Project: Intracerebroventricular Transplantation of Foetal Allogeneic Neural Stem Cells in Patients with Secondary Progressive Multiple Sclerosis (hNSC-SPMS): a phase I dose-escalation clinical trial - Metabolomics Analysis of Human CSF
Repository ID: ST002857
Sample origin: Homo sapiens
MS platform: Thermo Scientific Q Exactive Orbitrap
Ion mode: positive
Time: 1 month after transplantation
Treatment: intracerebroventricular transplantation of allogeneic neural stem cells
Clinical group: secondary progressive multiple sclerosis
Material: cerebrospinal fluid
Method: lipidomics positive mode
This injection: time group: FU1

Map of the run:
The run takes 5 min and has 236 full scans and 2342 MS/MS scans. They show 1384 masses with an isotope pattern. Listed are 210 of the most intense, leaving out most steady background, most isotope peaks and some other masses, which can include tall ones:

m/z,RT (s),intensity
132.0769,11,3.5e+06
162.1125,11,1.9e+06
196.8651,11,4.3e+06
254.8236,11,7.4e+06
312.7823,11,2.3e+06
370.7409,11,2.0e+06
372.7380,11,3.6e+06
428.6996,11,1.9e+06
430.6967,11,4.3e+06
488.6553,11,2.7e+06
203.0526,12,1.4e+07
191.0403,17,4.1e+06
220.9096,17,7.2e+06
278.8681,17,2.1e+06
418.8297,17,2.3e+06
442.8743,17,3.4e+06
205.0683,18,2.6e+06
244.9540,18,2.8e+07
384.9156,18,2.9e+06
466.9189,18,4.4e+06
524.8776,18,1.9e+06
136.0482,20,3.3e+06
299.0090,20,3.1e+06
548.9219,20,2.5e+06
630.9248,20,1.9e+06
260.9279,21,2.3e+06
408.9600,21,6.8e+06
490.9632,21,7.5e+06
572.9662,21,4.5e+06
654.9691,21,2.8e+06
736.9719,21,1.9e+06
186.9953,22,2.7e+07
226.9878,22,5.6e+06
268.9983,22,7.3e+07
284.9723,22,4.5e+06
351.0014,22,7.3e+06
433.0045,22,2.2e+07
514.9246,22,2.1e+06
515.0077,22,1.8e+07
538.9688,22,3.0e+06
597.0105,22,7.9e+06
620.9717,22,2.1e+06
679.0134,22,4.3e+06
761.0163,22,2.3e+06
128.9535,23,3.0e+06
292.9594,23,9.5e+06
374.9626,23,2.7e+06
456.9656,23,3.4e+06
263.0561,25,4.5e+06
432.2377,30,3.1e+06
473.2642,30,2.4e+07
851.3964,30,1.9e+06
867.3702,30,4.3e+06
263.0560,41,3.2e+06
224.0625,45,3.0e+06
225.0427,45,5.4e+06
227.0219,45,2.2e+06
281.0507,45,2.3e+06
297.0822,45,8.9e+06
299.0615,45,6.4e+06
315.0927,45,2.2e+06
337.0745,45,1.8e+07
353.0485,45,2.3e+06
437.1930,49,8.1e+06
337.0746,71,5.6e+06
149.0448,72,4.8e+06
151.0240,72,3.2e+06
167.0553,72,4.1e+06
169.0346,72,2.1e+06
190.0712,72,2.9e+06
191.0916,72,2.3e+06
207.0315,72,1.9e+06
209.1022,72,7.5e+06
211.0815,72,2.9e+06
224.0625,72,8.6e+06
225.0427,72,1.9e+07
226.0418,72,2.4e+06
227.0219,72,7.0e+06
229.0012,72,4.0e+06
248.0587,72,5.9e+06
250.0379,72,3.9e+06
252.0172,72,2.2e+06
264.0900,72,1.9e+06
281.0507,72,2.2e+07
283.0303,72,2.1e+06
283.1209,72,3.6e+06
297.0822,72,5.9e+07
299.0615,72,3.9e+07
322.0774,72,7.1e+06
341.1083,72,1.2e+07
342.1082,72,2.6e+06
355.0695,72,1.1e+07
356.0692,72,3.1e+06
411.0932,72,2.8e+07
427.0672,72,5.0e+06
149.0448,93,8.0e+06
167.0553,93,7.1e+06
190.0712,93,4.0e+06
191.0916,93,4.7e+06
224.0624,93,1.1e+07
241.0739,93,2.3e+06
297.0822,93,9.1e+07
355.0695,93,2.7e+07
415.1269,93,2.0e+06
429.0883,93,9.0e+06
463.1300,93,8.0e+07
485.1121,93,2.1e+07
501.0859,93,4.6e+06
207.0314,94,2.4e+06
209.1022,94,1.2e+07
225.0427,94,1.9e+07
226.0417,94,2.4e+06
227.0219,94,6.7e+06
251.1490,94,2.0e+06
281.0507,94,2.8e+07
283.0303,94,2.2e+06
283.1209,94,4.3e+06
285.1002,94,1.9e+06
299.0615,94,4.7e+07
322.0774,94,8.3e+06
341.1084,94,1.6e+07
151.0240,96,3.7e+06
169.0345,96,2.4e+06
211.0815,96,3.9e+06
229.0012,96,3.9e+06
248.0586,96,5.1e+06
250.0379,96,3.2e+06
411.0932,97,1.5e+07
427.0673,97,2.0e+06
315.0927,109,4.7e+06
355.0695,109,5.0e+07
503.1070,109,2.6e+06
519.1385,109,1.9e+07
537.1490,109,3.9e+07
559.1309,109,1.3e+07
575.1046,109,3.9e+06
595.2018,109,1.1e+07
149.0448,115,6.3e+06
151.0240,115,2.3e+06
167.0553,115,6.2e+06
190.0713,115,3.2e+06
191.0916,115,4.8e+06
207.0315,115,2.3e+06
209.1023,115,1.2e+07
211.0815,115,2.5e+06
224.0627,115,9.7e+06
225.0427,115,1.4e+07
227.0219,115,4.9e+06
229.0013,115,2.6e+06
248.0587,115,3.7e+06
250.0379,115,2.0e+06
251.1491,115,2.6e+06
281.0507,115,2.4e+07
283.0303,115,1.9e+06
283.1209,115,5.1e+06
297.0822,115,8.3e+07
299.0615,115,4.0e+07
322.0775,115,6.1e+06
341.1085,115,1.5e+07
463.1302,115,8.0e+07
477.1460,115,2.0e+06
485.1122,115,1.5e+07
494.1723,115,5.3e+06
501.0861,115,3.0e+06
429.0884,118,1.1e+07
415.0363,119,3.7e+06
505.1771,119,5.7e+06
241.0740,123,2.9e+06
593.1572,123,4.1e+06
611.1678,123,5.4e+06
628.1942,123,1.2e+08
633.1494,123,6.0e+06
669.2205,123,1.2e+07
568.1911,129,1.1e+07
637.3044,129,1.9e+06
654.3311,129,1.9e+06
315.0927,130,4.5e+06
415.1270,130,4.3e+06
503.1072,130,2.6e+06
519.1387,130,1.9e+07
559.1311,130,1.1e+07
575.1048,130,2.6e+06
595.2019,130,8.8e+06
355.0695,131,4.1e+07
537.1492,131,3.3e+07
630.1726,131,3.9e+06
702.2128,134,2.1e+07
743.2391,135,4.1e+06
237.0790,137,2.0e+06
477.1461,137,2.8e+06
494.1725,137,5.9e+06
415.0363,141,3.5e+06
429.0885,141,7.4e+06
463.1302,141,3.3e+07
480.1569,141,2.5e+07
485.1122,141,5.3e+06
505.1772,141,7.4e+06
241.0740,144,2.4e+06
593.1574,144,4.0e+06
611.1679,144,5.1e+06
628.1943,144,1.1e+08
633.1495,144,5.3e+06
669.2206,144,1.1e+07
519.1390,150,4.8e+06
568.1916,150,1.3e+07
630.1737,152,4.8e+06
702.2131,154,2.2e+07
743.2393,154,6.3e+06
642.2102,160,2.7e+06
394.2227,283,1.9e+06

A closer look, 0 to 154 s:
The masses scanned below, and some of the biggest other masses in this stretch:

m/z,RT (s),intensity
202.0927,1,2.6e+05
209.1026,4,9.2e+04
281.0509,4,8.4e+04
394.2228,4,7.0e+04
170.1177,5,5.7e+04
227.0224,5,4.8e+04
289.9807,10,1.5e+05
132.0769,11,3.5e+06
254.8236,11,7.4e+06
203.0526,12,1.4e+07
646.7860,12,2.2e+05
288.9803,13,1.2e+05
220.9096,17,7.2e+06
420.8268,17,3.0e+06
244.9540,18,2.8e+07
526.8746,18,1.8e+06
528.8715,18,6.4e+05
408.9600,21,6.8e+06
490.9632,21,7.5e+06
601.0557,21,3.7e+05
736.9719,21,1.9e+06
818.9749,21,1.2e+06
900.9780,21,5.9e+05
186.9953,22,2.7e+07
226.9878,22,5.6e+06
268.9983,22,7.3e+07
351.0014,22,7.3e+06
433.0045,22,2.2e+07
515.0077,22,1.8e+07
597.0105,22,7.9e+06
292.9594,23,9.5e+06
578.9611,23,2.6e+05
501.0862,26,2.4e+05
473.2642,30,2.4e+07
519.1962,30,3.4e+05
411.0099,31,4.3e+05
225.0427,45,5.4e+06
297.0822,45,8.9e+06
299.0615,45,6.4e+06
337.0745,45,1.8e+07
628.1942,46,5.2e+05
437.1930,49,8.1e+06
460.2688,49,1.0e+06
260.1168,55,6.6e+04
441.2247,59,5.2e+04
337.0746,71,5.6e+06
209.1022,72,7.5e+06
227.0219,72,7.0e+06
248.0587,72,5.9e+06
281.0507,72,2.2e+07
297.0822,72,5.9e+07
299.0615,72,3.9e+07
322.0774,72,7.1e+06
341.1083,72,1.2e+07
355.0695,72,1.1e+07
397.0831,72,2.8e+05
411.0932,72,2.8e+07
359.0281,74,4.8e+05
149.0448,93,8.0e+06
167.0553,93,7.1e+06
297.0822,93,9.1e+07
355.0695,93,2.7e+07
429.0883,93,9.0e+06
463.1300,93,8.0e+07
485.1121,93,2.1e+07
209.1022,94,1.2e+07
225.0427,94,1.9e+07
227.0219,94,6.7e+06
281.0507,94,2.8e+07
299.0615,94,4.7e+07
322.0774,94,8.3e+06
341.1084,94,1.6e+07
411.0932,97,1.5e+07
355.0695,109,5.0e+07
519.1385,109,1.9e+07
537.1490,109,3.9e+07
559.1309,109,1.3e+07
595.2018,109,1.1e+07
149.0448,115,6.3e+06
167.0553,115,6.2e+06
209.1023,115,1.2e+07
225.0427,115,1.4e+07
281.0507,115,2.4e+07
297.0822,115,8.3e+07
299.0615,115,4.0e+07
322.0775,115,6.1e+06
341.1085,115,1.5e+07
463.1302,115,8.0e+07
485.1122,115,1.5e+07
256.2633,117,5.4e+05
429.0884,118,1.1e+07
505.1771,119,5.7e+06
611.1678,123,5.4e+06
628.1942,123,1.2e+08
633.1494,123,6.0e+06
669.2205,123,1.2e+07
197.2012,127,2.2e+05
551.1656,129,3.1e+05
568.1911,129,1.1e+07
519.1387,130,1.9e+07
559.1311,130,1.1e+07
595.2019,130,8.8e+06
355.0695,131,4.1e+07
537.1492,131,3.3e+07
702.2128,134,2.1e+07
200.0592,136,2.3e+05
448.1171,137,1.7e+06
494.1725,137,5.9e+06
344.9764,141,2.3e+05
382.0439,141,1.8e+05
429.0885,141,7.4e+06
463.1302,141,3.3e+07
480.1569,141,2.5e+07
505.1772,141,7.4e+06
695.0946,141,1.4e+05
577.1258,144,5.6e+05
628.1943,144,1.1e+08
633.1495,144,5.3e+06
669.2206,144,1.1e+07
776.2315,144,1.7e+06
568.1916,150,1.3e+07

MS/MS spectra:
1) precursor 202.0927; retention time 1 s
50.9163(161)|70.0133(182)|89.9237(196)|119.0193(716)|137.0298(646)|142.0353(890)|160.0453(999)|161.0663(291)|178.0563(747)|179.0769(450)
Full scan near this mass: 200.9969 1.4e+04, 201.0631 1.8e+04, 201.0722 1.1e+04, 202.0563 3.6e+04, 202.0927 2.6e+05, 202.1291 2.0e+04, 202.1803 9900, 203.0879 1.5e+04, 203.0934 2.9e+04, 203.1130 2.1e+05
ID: Probably not a sample metabolite as such: magnesium adduct ion, MgC7H16NO4+.

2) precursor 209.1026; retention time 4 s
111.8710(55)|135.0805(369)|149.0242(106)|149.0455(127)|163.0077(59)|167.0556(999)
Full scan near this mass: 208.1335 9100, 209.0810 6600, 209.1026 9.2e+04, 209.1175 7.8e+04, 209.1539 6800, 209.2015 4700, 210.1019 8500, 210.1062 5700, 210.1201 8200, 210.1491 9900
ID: Tentative composition C8H17O6+. The spectrum may be mixed.
Ranked candidates for C8H16O6 [M+H]+:
propan-2-yl (2S,3R,4R)-2,3,4,5-tetrahydroxypentanoate, CC(C)OC(=O)C(O)C(O)C(O)CO (19%)
other (81%)
Peaks:
m/z 149.0455 C5H9O5+
m/z 167.0556 C5H11O6+

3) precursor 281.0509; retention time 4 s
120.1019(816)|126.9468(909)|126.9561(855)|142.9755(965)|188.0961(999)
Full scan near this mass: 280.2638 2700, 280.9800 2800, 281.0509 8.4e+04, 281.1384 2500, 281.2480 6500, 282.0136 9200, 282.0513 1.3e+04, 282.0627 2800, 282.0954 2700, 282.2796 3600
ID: Likely inorganic or metal-containing ion.

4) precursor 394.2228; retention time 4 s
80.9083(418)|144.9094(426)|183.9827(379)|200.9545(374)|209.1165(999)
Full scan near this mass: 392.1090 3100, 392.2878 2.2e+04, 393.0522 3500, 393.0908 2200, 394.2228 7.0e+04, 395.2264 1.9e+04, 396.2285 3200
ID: Ion formula C21H32NO6+; adduct and structure open. A better scan would help confirm this. Some main peaks are unassigned, so the spectrum may be mixed.

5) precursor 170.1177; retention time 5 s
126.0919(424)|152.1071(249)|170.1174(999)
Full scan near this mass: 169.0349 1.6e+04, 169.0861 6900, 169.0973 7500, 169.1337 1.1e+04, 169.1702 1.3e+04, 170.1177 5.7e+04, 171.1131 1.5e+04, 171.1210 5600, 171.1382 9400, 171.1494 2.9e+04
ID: C9H16NO2+; most likely C9H15NO2 as [M+H]+. No structure assigned.
Peaks:
m/z 126.0919 C7H12NO+
m/z 152.1071 C9H14NO+
m/z 170.1174 C9H16NO2+ (precursor)

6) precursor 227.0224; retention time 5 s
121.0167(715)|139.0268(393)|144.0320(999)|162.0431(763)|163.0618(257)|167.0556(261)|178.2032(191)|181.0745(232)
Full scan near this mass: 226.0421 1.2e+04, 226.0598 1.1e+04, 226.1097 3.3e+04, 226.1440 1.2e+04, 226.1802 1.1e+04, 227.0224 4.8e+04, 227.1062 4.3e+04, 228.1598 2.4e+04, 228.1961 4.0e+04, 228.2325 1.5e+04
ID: Candidate ion formulas, none certain: C9H8ClN2O3+ 0.33. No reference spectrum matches. The spectrum may be mixed.

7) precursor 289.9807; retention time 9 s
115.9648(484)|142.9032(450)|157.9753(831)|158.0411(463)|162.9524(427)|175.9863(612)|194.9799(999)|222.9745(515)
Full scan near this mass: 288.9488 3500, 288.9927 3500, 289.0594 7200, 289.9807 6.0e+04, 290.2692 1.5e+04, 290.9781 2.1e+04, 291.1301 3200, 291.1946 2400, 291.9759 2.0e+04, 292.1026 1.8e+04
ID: Likely inorganic or metal-containing ion.

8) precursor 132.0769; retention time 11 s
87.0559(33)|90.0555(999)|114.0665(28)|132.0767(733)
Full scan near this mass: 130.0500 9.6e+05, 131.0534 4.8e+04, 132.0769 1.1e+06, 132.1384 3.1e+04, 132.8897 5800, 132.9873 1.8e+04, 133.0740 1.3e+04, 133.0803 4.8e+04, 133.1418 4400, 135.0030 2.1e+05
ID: [M+H]+ of C4H9N3O2, probably Creatine, CN(CC(=O)O)C(=N)N. Class: Carboxylic acids and derivatives.
Ranked candidates for C4H9N3O2 [M+H]+:
Creatine, CN(CC(=O)O)C(=N)N (86%)
other (14%)
Peaks:
m/z 90.0555 C3H8NO2+
m/z 132.0767 C4H10N3O2+ (precursor)

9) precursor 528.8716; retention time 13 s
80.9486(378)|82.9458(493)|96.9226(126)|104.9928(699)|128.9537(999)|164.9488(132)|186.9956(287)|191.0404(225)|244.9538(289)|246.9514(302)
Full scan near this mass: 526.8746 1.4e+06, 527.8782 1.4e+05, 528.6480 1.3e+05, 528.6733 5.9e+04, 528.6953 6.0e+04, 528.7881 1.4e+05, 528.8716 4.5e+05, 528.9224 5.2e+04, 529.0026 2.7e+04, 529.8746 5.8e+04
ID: Likely inorganic or metal-containing ion. The spectrum may be mixed.

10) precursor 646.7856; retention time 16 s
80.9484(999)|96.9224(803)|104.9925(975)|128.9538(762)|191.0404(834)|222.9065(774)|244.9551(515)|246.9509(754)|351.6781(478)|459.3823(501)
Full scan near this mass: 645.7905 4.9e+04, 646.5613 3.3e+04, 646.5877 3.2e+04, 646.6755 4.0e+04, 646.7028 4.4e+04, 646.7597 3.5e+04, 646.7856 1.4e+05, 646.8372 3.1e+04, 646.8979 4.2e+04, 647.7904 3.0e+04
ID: Likely inorganic or metal-containing ion. The spectrum may be mixed.

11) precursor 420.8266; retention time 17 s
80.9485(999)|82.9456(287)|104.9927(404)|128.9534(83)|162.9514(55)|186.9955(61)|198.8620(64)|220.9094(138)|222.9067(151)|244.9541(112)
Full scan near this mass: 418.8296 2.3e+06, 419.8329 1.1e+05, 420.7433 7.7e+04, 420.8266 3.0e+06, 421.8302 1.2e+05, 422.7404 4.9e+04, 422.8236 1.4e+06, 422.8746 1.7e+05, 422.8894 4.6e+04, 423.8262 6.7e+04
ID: Likely inorganic or metal-containing ion.

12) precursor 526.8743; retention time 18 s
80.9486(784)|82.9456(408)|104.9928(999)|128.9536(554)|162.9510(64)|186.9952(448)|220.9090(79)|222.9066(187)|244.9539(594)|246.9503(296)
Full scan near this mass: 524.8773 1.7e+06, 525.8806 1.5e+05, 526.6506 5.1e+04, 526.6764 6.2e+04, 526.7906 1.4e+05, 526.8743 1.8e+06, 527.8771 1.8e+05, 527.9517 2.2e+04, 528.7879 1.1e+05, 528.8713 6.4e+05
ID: Likely inorganic or metal-containing ion.

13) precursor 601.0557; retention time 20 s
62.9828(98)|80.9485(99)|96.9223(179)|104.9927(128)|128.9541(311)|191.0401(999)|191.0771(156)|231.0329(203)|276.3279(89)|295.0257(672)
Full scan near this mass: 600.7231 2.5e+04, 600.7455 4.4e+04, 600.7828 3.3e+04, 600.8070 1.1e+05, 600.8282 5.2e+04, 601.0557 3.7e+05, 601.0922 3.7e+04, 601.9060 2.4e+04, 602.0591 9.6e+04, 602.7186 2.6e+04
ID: Candidate ion formulas, none certain: C17H23N4O16P2+ 0.09. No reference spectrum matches.

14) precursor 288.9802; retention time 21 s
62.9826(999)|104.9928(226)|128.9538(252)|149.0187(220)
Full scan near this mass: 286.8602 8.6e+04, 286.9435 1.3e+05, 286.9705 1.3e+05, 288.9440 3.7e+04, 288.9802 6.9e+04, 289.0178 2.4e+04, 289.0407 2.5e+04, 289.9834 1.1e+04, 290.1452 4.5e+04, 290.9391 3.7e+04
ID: Likely inorganic or metal-containing ion. The spectrum may be mixed.

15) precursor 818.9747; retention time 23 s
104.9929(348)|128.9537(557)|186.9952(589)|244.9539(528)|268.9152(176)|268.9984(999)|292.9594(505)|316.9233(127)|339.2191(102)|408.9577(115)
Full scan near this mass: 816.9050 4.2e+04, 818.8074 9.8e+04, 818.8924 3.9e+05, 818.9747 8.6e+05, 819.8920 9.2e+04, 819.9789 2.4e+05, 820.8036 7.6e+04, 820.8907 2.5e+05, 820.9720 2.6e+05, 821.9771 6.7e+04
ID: Probably not a sample metabolite as such: salt cluster ion, C18H27O18ClNa11+.

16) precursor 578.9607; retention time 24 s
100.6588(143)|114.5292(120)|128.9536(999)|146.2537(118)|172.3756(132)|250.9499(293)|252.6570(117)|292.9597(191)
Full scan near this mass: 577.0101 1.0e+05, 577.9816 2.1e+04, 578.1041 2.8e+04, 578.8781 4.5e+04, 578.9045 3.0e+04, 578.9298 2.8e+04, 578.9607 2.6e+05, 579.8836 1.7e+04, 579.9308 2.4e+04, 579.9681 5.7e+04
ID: Likely inorganic or metal-containing ion.

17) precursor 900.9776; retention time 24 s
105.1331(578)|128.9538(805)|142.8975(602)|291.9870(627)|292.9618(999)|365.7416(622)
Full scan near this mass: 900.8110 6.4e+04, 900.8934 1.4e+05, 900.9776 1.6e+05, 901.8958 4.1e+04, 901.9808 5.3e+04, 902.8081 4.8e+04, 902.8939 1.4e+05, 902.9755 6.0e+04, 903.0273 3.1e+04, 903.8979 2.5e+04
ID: Probably not a sample metabolite as such: salt cluster ion, C20H30O20ClNa12+. A better scan would help confirm this. The spectrum may be mixed.

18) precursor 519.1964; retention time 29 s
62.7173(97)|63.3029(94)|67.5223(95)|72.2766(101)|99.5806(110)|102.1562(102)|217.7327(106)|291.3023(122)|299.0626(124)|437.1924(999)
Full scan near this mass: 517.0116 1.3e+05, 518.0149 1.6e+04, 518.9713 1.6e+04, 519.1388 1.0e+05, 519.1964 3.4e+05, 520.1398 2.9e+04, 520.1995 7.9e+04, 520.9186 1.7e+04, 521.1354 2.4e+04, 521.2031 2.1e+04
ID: Likely siloxane background ion. A better scan would help confirm this.

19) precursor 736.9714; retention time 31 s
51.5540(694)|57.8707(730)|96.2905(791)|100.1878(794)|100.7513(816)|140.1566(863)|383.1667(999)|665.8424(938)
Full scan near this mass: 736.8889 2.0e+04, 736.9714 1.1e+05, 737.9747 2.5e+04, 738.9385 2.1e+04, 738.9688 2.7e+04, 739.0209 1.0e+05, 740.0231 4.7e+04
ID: Probably not a sample metabolite as such: salt cluster ion, C16H24O16ClNa10+. A better scan would help confirm this.

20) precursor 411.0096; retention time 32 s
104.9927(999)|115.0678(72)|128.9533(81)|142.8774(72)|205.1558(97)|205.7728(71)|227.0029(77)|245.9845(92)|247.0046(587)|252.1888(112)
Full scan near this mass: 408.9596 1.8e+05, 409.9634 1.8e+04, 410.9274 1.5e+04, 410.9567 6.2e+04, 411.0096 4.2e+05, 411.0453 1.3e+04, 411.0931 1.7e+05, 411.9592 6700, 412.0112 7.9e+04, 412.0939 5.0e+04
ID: Candidate ion formulas, none certain: C10H13N4O10P2+ 0.15. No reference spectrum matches.

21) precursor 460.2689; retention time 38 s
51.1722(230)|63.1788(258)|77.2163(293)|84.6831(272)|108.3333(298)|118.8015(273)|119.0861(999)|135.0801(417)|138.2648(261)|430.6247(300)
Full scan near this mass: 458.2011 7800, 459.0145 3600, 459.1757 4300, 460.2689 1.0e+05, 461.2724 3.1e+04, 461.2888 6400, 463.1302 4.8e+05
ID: Tentative composition C26H38NO6+. A better scan would help confirm this. Some main peaks are unassigned, so the spectrum may be mixed.

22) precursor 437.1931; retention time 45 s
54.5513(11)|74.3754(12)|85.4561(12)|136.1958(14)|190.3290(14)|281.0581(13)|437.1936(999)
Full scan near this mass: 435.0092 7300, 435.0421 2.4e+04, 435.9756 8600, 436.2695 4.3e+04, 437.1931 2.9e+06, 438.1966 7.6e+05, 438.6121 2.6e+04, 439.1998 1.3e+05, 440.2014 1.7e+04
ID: Tentative composition C24H30NaO6+. A better scan would help confirm this.

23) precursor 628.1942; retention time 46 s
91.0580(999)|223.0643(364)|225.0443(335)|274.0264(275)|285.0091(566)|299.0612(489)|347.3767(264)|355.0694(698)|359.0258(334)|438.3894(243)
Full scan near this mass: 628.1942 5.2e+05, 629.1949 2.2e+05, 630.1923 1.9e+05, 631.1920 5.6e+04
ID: Likely siloxane background ion.

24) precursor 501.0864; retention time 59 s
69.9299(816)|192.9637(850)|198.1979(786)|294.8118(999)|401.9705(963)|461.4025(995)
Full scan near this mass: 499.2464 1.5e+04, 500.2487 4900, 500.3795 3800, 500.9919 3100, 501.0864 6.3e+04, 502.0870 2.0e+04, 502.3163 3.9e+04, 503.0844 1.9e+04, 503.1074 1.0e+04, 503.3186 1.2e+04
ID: Tentative composition C23H21F3KN2O3S+. This ion alone may not settle the call. Some main peaks are unassigned, so the spectrum may be mixed.

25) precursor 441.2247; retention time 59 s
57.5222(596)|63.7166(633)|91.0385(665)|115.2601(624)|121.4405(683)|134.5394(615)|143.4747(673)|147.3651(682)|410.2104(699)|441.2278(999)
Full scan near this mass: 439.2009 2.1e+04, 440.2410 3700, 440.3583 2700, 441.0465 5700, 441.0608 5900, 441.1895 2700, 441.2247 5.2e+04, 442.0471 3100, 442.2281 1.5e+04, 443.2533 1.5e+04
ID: Tentative composition C24H34NaO6+. This ion alone may not settle the call. Some main peaks are unassigned, so the spectrum may be mixed.

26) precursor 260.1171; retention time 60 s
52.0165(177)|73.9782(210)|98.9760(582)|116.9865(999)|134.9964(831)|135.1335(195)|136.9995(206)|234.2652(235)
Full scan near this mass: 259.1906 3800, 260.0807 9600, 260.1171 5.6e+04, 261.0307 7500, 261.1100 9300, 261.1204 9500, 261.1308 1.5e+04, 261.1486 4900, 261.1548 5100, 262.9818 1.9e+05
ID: Probably not a sample metabolite as such: calcium adduct ion, CaC10H22NO4+.

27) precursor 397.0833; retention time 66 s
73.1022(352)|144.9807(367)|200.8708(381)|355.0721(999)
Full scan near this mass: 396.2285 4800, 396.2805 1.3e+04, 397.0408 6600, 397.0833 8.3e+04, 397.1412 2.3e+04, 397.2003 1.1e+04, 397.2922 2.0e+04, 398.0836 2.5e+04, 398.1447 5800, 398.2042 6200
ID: Likely siloxane background ion. A better scan would help confirm this.

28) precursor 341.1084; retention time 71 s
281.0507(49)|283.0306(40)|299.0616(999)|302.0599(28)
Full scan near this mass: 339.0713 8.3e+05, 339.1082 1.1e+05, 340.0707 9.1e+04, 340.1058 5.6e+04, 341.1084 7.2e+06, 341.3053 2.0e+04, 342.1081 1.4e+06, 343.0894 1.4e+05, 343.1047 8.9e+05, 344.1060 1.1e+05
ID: Likely siloxane background ion.

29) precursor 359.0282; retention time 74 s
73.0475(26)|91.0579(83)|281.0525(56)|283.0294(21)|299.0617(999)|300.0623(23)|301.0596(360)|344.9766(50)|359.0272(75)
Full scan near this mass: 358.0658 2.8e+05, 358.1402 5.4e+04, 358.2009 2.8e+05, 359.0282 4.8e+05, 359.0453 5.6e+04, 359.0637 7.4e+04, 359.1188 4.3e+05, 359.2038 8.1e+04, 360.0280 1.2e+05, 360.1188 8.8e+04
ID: Likely siloxane background ion. The spectrum may be mixed.

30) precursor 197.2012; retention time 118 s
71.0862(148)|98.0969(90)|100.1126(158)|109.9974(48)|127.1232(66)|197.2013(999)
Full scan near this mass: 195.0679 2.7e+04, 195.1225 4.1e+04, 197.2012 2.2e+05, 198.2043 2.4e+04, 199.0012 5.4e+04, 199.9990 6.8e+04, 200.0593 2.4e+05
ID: Ion formula C12H25N2+; adduct and structure open.
Peaks:
m/z 71.0862 C5H11+
m/z 98.0969 C6H12N+
m/z 100.1126 C6H14N+
m/z 127.1232 C7H15N2+
m/z 197.2013 C12H25N2+ (precursor)

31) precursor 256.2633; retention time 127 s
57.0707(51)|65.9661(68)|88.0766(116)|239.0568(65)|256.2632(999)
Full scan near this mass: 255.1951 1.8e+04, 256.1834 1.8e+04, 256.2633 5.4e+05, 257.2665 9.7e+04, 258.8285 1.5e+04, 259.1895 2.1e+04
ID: Ion formula C16H34NO+; adduct and structure open.
Ranked candidates for C16H33NO [M+H]+:
4-Dodecylmorpholine, CCCCCCCCCCCCN1CCOCC1 (47%)
other (53%)
Peaks:
m/z 57.0707 C4H9+
m/z 88.0766 C4H10NO+
m/z 256.2632 C16H34NO+ (precursor)

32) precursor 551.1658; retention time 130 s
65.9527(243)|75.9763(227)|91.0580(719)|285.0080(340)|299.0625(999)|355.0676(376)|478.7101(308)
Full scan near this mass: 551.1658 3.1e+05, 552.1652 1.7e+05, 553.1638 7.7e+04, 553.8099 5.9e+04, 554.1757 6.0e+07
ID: Likely siloxane background ion.

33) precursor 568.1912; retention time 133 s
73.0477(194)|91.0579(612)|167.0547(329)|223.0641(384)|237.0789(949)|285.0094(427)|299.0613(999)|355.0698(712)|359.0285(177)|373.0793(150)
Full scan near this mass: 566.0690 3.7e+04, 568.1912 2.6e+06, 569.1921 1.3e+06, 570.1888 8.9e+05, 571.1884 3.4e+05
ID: Likely siloxane background ion.

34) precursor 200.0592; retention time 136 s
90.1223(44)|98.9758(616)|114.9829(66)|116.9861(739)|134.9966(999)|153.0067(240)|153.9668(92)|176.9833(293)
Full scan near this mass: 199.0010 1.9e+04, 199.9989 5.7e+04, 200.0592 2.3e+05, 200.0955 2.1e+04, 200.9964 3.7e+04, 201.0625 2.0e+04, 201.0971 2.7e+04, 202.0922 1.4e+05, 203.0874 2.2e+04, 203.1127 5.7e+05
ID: Probably not a sample metabolite as such: calcium adduct ion, CaC8H13N2Na+.

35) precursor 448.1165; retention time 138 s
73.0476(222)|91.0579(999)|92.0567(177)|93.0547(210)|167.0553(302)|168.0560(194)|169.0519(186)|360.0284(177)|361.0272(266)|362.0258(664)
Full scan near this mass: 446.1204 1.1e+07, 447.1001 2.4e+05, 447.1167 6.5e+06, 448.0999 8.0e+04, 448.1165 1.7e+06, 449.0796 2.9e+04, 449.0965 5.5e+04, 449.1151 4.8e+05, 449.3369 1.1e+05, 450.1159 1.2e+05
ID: Likely metal adduct ion.

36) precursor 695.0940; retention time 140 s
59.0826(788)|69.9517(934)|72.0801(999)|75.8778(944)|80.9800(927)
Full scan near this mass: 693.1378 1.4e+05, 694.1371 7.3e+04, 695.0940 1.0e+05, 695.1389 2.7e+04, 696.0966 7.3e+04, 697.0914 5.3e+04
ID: Likely inorganic or metal-containing ion.

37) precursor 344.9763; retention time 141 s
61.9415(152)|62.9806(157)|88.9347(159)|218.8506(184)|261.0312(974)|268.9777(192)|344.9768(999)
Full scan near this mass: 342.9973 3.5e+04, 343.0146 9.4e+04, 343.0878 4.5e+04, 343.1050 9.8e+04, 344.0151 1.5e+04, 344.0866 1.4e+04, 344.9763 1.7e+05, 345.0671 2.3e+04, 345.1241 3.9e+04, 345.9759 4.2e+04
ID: Likely inorganic or metal-containing ion.

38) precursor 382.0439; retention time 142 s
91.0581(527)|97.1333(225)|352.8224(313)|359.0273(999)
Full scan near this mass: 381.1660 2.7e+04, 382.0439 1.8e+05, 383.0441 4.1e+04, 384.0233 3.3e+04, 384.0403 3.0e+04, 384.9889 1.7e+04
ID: Likely siloxane background ion. A better scan would help confirm this.

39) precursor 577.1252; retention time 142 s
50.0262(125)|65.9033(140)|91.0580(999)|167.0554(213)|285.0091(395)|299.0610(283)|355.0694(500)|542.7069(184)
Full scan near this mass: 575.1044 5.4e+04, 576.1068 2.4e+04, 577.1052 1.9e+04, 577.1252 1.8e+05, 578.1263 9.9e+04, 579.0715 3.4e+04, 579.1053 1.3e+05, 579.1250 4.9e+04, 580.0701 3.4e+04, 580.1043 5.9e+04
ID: Likely siloxane background ion.

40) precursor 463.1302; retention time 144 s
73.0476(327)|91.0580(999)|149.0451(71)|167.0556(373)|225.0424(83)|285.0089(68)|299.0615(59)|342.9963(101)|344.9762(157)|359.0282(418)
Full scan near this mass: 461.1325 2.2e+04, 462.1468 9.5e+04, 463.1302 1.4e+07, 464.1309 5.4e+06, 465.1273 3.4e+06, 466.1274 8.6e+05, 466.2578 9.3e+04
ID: Likely siloxane background ion.

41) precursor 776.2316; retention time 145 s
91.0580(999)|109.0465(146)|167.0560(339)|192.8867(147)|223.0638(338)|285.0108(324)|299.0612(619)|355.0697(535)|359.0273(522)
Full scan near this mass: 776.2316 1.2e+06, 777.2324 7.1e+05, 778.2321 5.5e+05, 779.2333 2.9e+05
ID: Likely siloxane background ion.

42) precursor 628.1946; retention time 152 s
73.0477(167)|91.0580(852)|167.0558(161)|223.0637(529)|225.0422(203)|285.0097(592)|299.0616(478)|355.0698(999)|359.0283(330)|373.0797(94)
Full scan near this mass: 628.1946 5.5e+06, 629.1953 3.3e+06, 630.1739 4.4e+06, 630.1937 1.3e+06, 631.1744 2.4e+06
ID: Likely siloxane background ion.

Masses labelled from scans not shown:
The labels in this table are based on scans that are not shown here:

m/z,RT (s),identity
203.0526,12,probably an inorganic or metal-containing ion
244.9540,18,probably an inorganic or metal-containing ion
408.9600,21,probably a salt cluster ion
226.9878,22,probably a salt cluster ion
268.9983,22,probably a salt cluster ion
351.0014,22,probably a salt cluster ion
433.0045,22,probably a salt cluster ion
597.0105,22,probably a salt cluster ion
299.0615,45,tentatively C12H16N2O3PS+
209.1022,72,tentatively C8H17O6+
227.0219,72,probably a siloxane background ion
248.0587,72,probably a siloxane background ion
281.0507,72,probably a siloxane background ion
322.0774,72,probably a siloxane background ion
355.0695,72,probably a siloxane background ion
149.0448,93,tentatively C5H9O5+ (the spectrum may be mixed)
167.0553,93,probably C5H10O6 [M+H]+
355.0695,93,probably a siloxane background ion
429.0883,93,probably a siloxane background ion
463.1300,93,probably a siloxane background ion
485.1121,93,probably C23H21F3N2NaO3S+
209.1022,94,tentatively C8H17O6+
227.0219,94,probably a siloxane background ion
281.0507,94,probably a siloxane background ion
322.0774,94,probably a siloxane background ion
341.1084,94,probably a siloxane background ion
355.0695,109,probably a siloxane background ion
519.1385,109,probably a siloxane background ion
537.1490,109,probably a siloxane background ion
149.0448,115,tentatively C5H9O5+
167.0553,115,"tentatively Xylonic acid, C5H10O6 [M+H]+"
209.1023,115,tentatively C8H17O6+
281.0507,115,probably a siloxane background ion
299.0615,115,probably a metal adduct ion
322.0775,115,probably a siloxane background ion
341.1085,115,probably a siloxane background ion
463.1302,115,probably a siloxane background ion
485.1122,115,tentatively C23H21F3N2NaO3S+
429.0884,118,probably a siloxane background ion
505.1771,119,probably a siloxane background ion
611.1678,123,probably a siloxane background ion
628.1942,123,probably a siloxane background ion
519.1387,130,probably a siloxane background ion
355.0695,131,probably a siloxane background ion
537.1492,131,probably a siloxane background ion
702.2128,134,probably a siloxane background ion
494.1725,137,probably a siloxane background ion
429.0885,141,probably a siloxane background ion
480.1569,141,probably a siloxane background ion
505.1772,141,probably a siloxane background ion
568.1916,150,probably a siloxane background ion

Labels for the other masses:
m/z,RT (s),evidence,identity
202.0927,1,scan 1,probably a magnesium adduct ion
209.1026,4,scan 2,tentatively C8H17O6+ (the spectrum may be mixed)
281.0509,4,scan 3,probably an inorganic or metal-containing ion
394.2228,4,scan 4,probably C21H32NO6+ (the spectrum may be mixed)
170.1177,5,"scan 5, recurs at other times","probably C9H15NO2 [M+H]+ (perhaps background, or a peak's tail)"
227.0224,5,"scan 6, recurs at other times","unknown (perhaps background, or a peak's tail)"
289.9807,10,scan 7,probably an inorganic or metal-containing ion
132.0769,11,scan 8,"likely Creatine, C4H9N3O2 [M+H]+"
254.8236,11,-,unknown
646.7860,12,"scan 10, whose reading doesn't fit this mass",unknown
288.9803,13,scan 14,probably an inorganic or metal-containing ion
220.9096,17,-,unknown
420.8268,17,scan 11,probably an inorganic or metal-containing ion
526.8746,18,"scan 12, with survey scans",probably an isotope peak of 524.8776
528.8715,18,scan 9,probably an inorganic or metal-containing ion
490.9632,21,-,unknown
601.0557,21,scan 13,unknown
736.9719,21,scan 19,probably a salt cluster ion
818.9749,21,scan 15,probably a salt cluster ion
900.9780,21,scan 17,probably a salt cluster ion
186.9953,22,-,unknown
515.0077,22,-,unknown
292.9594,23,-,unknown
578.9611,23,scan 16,probably an inorganic or metal-containing ion
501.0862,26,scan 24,tentatively C23H21F3KN2O3S+ (the spectrum may be mixed)
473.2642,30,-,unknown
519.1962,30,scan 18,probably a siloxane background ion
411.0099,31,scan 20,unknown
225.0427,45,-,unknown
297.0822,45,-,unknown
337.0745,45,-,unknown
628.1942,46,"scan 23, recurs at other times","probably a siloxane background ion (perhaps background, or a peak's tail)"
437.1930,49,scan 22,tentatively C24H30NaO6+
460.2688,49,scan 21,tentatively C26H38NO6+ (the spectrum may be mixed)
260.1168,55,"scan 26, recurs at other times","probably a calcium adduct ion (perhaps background, or a peak's tail)"
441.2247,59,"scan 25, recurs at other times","tentatively C24H34NaO6+ (the spectrum may be mixed) (perhaps background, or a peak's tail)"
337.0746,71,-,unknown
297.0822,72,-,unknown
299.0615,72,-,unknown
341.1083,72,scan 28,probably a siloxane background ion
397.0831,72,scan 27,probably a siloxane background ion
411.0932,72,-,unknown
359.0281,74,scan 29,probably a siloxane background ion
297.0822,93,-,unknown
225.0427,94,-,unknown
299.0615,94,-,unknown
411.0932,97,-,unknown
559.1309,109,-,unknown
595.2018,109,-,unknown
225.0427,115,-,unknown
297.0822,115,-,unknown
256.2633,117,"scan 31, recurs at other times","C16H34NO+ (perhaps background, or a peak's tail)"
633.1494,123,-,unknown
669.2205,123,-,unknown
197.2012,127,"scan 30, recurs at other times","C12H25N2+ (perhaps background, or a peak's tail)"
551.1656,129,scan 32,probably a siloxane background ion
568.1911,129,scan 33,probably a siloxane background ion
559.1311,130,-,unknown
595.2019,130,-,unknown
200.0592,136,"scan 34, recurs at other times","probably a calcium adduct ion (perhaps background, or a peak's tail)"
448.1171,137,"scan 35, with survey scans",probably an isotope peak of 445.1197
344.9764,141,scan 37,probably an inorganic or metal-containing ion
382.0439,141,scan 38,probably a siloxane background ion
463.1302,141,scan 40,probably a siloxane background ion
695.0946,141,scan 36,probably an inorganic or metal-containing ion
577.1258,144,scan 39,probably a siloxane background ion
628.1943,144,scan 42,probably a siloxane background ion
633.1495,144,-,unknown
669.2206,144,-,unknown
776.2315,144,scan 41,probably a siloxane background ion